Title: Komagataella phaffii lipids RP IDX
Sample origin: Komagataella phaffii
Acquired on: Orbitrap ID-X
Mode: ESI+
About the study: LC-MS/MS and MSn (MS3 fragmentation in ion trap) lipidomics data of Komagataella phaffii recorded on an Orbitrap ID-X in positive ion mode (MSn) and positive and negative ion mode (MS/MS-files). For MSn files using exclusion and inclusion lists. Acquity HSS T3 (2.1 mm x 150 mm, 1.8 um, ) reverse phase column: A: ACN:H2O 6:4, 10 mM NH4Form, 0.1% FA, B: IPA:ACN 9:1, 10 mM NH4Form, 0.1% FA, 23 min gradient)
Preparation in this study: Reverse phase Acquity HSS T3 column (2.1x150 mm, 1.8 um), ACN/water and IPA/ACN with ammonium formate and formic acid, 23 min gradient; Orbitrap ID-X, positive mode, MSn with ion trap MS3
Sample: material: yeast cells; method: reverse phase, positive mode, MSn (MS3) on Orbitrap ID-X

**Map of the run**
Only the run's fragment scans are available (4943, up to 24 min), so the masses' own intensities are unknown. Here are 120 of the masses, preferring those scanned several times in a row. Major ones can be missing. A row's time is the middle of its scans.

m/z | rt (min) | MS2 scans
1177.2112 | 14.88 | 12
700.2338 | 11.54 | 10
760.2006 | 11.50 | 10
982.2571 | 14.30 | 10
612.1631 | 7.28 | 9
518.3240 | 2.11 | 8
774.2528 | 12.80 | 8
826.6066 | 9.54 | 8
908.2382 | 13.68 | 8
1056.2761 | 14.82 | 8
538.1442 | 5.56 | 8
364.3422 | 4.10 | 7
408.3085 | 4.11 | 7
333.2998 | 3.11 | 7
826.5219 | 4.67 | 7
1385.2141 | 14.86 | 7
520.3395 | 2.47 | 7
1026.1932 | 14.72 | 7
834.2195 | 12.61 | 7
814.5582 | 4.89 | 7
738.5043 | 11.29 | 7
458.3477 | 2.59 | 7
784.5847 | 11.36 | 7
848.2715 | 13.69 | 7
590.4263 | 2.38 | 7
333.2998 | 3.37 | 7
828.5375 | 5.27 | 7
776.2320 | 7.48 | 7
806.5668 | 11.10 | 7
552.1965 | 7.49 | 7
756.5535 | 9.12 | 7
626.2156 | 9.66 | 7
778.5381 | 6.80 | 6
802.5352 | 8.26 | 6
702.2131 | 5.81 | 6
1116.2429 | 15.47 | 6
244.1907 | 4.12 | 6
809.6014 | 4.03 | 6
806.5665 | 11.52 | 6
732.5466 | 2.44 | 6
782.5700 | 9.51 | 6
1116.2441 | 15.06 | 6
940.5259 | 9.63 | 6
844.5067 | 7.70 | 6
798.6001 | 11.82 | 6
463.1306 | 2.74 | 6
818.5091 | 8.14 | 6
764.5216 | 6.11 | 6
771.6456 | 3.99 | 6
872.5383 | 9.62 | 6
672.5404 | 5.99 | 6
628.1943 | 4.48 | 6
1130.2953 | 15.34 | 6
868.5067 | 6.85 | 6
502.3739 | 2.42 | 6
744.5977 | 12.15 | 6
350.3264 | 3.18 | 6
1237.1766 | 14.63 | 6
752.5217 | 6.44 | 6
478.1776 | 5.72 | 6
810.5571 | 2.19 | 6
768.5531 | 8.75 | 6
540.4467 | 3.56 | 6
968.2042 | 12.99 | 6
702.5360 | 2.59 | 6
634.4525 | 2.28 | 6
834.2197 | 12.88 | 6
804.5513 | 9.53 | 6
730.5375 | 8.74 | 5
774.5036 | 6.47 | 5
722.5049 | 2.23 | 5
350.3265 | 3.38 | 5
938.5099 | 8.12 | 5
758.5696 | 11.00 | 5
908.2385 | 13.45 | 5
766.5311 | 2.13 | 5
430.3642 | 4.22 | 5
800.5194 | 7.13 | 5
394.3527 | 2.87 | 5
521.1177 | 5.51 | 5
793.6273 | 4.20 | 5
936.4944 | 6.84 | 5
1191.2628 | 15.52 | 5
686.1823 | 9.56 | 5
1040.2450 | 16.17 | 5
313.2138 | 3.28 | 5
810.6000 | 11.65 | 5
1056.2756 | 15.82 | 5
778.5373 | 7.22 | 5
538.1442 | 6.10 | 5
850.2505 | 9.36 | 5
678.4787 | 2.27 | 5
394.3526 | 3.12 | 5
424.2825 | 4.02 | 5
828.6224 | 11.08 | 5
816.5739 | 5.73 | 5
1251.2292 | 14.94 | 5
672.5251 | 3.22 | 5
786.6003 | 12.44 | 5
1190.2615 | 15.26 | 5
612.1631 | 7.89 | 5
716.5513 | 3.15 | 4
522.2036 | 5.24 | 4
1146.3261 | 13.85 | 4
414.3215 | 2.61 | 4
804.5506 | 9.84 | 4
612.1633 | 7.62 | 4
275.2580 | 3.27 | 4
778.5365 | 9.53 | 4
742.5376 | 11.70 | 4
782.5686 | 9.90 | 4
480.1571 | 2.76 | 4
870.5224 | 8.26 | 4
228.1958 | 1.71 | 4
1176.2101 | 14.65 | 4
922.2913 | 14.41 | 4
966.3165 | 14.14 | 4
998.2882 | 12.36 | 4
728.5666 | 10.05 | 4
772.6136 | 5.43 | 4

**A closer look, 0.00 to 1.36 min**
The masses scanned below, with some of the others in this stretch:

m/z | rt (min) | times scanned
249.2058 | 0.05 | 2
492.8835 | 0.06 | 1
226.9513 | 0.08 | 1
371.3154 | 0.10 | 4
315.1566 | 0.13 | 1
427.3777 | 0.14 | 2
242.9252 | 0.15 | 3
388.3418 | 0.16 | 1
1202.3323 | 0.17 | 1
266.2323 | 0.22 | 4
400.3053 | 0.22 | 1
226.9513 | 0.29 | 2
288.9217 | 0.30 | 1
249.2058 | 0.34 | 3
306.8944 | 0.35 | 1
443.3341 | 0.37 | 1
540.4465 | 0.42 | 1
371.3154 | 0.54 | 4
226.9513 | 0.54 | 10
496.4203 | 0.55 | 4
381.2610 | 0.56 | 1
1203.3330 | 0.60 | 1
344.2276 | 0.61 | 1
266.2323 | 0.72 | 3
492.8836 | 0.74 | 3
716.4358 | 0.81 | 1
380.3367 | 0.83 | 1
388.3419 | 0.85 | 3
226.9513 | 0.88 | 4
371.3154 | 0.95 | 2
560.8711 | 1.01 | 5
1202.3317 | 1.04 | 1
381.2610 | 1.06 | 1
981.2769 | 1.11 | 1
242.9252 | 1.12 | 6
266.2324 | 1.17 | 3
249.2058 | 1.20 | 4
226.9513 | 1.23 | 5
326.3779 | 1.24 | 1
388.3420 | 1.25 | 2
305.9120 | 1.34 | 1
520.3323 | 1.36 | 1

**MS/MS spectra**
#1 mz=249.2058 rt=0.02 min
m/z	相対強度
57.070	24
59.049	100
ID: C13H29O4+; most likely C13H28O4 as [M+H]+. No structure assigned.
Chance of each structure for C13H28O4 [M+H]+:
0.12 Tri(propylene glycol) butyl ether, CCCCOCC(C)OCC(C)OCC(C)O
0.07 Tripropylene glycol butyl ether, CCCCOC(CC)OC(C)COC(O)CC
0.81 something else
Peak assignments:
57.070 = C4H9+ (C9H20O4 lost)
59.049 = C3H7O+ (C10H22O3 lost)

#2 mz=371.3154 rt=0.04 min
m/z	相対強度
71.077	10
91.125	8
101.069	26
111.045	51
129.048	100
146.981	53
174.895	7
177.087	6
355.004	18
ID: The ion is C22H43O4+. A better scan would help confirm this. Some main peaks are unassigned, so the spectrum may be mixed.

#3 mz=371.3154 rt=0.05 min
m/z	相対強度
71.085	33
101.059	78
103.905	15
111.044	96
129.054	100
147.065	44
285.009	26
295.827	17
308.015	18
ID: C22H43O4+; most likely C22H42O4 as [M+H]+. No structure assigned. Likely class: Fatty Acyls.
Peak assignments:
71.085 = C5H11+
101.059 = C5H9O2+
111.044 = C6H7O2+
129.054 = C6H9O3+
147.065 = C6H11O4+

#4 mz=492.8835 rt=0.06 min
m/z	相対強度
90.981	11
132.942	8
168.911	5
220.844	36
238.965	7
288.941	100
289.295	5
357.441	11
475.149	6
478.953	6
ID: Reads as inorganic or metal-containing ion.

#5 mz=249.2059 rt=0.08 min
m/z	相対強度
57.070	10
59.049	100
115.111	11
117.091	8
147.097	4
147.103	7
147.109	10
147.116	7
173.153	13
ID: C13H29O4+; most likely C13H28O4 as [M+H]+. No structure assigned. Likely class: Organooxygen compounds.
Chance of each structure for C13H28O4 [M+H]+:
0.11 Tri(propylene glycol) butyl ether, CCCCOCC(C)OCC(C)OCC(C)O
0.04 2-[2-(2-butoxypropoxy)propoxy]propan-1-ol, CCCCOC(C)COC(C)COC(C)CO
0.03 3-[3-(3-butoxypropoxy)propoxy]propan-1-ol, CCCCOCCCOCCCOCCCO
0.82 something else
Peak assignments:
57.070 = C4H9+ (C9H20O4 lost)
59.049 = C3H7O+ (C10H22O3 lost)
115.111 = C7H15O+ (C6H14O3 lost)
117.091 = C6H13O2+ (C7H16O2 lost)
147.116 = C11H15+
173.153 = C10H21O2+ (C3H8O2 lost)

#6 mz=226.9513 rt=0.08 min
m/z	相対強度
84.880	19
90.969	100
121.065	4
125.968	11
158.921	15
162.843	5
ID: Reads as salt cluster ion.

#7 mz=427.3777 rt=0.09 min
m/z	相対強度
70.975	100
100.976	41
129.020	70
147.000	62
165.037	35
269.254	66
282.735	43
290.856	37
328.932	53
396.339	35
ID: The ion is C26H51O4+. A better scan would help confirm this. Some main peaks are unassigned, so the spectrum may be mixed.

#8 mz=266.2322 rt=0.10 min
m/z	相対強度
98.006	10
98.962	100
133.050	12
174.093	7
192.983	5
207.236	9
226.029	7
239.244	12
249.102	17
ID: The ion is C13H32NO4+. This ion alone may not settle the call. Some main peaks are unassigned, so the spectrum may be mixed.

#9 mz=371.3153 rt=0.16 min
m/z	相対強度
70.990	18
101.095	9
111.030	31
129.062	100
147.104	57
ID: The ion is C22H43O4+. A better scan would help confirm this. Some main peaks are unassigned, so the spectrum may be mixed.

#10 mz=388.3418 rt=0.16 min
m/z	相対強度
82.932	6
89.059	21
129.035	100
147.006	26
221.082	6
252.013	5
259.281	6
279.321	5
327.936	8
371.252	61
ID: Tentative composition C22H46NO4+. Some main peaks are unassigned, so the spectrum may be mixed.

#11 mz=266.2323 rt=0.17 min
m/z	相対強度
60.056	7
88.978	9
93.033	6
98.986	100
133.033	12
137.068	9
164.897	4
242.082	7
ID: Tentative composition C13H32NO4+. This ion alone may not settle the call. Some main peaks are unassigned, so the spectrum may be mixed.

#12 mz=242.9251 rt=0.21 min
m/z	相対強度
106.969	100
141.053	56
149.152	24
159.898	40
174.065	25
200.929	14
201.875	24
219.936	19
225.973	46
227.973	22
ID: Reads as inorganic or metal-containing ion.

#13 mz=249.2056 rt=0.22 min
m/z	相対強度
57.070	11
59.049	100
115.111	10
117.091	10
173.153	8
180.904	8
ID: C13H29O4+; most likely C13H28O4 as [M+H]+. No structure assigned.
Chance of each structure for C13H28O4 [M+H]+:
0.11 Tri(propylene glycol) butyl ether, CCCCOCC(C)OCC(C)OCC(C)O
0.04 2-[2-(2-butoxypropoxy)propoxy]propan-1-ol, CCCCOC(C)COC(C)COC(C)CO
0.03 3-[3-(3-butoxypropoxy)propoxy]propan-1-ol, CCCCOCCCOCCCOCCCO
0.82 something else
Peak assignments:
57.070 = C4H9+ (C9H20O4 lost)
59.049 = C3H7O+ (C10H22O3 lost)
115.111 = C7H15O+ (C6H14O3 lost)
117.091 = C6H13O2+ (C7H16O2 lost)
173.153 = C10H21O2+ (C3H8O2 lost)

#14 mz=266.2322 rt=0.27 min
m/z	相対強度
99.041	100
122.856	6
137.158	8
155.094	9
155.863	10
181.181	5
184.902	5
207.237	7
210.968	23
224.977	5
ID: Tentative composition C13H32NO4+. This ion alone may not settle the call. Some main peaks are unassigned, so the spectrum may be mixed.

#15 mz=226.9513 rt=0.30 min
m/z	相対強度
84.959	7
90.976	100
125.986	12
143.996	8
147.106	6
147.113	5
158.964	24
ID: Reads as salt cluster ion.

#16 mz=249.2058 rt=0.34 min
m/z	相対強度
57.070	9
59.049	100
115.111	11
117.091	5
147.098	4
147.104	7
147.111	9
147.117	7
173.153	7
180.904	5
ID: Tentative composition C13H29O4+. This spectrum alone may not be enough to confirm it.
Peak assignments:
57.070 = C4H9+ (C9H20O4 lost)
59.049 = C3H7O+ (C10H22O3 lost)
115.111 = C7H15O+ (C6H14O3 lost)
117.091 = C6H13O2+ (C7H16O2 lost)
147.117 = C11H15+
173.153 = C10H21O2+ (C3H8O2 lost)

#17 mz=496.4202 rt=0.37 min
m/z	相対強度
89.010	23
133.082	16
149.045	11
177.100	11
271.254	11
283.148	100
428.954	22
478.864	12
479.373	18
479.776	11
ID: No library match. No confident formula. Low-mass fragments fit 149.045 C6H5N4O+.

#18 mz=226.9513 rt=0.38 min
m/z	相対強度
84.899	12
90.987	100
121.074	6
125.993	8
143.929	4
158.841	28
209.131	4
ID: Reads as salt cluster ion.

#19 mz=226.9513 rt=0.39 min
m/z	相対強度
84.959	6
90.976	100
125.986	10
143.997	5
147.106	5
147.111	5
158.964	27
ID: Reads as salt cluster ion.

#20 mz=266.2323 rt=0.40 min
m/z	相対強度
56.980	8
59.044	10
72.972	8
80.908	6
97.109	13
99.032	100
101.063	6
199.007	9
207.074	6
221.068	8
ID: The ion is C13H32NO4+. This ion alone may not settle the call.

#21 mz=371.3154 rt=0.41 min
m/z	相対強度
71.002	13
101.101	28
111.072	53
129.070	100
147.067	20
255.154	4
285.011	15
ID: The ion is C22H43O4+. A better scan would help confirm this. Some main peaks are unassigned, so the spectrum may be mixed.

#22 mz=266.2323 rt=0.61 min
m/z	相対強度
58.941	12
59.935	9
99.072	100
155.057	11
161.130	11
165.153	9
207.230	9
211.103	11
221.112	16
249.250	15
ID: The ion is C13H32NO4+. This ion alone may not settle the call. Some main peaks are unassigned, so the spectrum may be mixed.

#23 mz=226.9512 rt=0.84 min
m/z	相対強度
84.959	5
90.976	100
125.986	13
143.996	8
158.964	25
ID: Reads as salt cluster ion.

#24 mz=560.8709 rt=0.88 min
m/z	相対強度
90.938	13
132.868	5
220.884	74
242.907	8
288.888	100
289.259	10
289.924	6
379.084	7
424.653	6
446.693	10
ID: Reads as inorganic or metal-containing ion.

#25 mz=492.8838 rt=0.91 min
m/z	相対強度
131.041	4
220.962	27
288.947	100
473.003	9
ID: Reads as inorganic or metal-containing ion.

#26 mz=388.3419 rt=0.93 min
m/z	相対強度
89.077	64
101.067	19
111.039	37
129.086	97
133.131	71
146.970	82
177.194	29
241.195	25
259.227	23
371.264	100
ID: Tentative composition C22H46NO4+. A better scan would help confirm this. Some main peaks are unassigned, so the spectrum may be mixed.

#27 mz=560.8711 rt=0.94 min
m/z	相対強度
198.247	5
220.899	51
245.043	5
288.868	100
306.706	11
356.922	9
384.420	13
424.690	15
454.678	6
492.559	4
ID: Reads as inorganic or metal-containing ion.

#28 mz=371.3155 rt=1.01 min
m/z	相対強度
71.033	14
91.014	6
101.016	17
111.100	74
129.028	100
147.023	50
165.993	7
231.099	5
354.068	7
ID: Tentative composition C22H43O4+. This ion alone may not settle the call. Some main peaks are unassigned, so the spectrum may be mixed.

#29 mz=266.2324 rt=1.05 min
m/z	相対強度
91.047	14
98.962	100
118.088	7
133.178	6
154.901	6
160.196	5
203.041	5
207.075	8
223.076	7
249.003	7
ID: Tentative composition C13H32NO4+. This ion alone may not settle the call. Some main peaks are unassigned, so the spectrum may be mixed.

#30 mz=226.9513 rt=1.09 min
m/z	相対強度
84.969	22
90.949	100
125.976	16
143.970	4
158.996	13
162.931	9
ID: Reads as salt cluster ion.

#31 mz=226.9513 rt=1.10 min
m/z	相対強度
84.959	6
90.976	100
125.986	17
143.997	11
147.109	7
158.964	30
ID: Reads as salt cluster ion.

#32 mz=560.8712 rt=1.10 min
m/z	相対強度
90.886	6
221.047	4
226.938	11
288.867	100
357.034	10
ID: Reads as inorganic or metal-containing ion.

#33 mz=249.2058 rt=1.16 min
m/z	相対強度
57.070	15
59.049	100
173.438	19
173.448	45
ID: C13H29O4+; most likely C13H28O4 as [M+H]+. No structure assigned.
Chance of each structure for C13H28O4 [M+H]+:
0.15 Tri(propylene glycol) butyl ether, CCCCOCC(C)OCC(C)OCC(C)O
0.04 1,3-diethoxy-2,2-bis(ethoxymethyl)propane, CCOCC(COCC)(COCC)COCC
0.81 something else
Peak assignments:
57.070 = C4H9+ (C9H20O4 lost)
59.049 = C3H7O+ (C10H22O3 lost)

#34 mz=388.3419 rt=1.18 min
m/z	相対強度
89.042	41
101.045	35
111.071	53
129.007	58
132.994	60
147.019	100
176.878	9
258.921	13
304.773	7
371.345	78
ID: Tentative composition C22H46NO4+. A better scan would help confirm this. Some main peaks are unassigned, so the spectrum may be mixed.

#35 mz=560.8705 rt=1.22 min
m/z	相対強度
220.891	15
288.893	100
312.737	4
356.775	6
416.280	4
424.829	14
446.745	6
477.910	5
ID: Reads as inorganic or metal-containing ion.

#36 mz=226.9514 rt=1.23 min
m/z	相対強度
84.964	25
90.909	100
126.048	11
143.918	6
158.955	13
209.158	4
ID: Reads as salt cluster ion. A better scan would help confirm this.

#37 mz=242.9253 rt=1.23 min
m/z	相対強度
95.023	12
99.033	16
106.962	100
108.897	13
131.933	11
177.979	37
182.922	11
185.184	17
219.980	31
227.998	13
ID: Reads as inorganic or metal-containing ion.

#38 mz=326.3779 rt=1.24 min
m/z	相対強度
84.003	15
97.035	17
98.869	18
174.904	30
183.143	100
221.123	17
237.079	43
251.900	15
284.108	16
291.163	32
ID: Tentative composition C22H48N+.

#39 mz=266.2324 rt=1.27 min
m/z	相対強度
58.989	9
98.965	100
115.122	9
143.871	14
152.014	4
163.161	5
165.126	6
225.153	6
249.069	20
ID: The ion is C13H32NO4+. This ion alone may not settle the call. Some main peaks are unassigned, so the spectrum may be mixed.

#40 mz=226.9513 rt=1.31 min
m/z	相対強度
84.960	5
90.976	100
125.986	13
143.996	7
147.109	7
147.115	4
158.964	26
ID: Reads as salt cluster ion. A better scan would help confirm this.

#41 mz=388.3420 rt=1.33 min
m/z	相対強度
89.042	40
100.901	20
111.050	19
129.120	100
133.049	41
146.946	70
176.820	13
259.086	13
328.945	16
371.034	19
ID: The ion is C22H46NO4+. This ion alone may not settle the call. Some main peaks are unassigned, so the spectrum may be mixed.

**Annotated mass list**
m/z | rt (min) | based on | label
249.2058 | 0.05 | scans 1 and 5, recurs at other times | probably C13H28O4 [M+H]+ (perhaps background, or a peak's tail)
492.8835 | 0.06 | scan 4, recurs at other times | probably an inorganic or metal-containing ion (perhaps background, or a peak's tail)
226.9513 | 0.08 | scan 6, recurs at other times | probably a salt cluster ion (perhaps background, or a peak's tail)
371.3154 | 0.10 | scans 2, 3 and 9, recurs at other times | probably C22H42O4 [M+H]+ (perhaps background, or a peak's tail)
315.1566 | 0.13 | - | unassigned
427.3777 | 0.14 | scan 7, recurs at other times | probably C26H51O4+ (the spectrum may be mixed) (perhaps background, or a peak's tail)
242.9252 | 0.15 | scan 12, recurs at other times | probably an inorganic or metal-containing ion (perhaps background, or a peak's tail)
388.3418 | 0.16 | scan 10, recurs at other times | tentatively C22H46NO4+ (the spectrum may be mixed) (perhaps background, or a peak's tail)
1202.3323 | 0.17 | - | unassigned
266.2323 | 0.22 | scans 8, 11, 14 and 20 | probably C13H32NO4+ (the spectrum may be mixed)
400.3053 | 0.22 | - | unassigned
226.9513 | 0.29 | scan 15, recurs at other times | probably a salt cluster ion (perhaps background, or a peak's tail)
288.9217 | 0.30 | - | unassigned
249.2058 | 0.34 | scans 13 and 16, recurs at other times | probably C13H28O4 [M+H]+ (perhaps background, or a peak's tail)
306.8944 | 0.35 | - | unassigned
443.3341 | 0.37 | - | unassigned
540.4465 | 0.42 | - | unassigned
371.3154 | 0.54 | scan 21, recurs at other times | probably C22H43O4+ (the spectrum may be mixed) (perhaps background, or a peak's tail)
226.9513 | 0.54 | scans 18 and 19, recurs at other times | probably a salt cluster ion (perhaps background, or a peak's tail)
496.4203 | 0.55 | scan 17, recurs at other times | unassigned (perhaps background, or a peak's tail)
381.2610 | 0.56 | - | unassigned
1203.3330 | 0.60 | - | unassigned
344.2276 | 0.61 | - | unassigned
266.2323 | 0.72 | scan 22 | probably C13H32NO4+ (the spectrum may be mixed)
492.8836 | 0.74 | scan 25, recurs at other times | probably an inorganic or metal-containing ion (perhaps background, or a peak's tail)
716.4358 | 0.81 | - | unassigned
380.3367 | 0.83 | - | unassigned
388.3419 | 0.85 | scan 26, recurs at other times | tentatively C22H46NO4+ (the spectrum may be mixed) (perhaps background, or a peak's tail)
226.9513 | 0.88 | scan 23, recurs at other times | probably a salt cluster ion (perhaps background, or a peak's tail)
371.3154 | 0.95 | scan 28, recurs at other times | tentatively C22H43O4+ (the spectrum may be mixed) (perhaps background, or a peak's tail)
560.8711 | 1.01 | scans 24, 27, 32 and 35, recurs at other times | probably an inorganic or metal-containing ion (perhaps background, or a peak's tail)
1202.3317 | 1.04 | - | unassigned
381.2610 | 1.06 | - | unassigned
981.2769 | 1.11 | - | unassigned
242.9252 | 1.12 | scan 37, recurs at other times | probably an inorganic or metal-containing ion (perhaps background, or a peak's tail)
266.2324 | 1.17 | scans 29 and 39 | tentatively C13H32NO4+ (the spectrum may be mixed)
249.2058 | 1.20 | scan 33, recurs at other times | probably C13H28O4 [M+H]+ (perhaps background, or a peak's tail)
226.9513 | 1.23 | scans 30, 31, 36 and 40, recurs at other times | probably a salt cluster ion (perhaps background, or a peak's tail)
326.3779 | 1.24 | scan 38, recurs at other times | tentatively C22H48N+ (perhaps background, or a peak's tail)
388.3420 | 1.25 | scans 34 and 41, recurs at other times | tentatively C22H46NO4+ (the spectrum may be mixed) (perhaps background, or a peak's tail)
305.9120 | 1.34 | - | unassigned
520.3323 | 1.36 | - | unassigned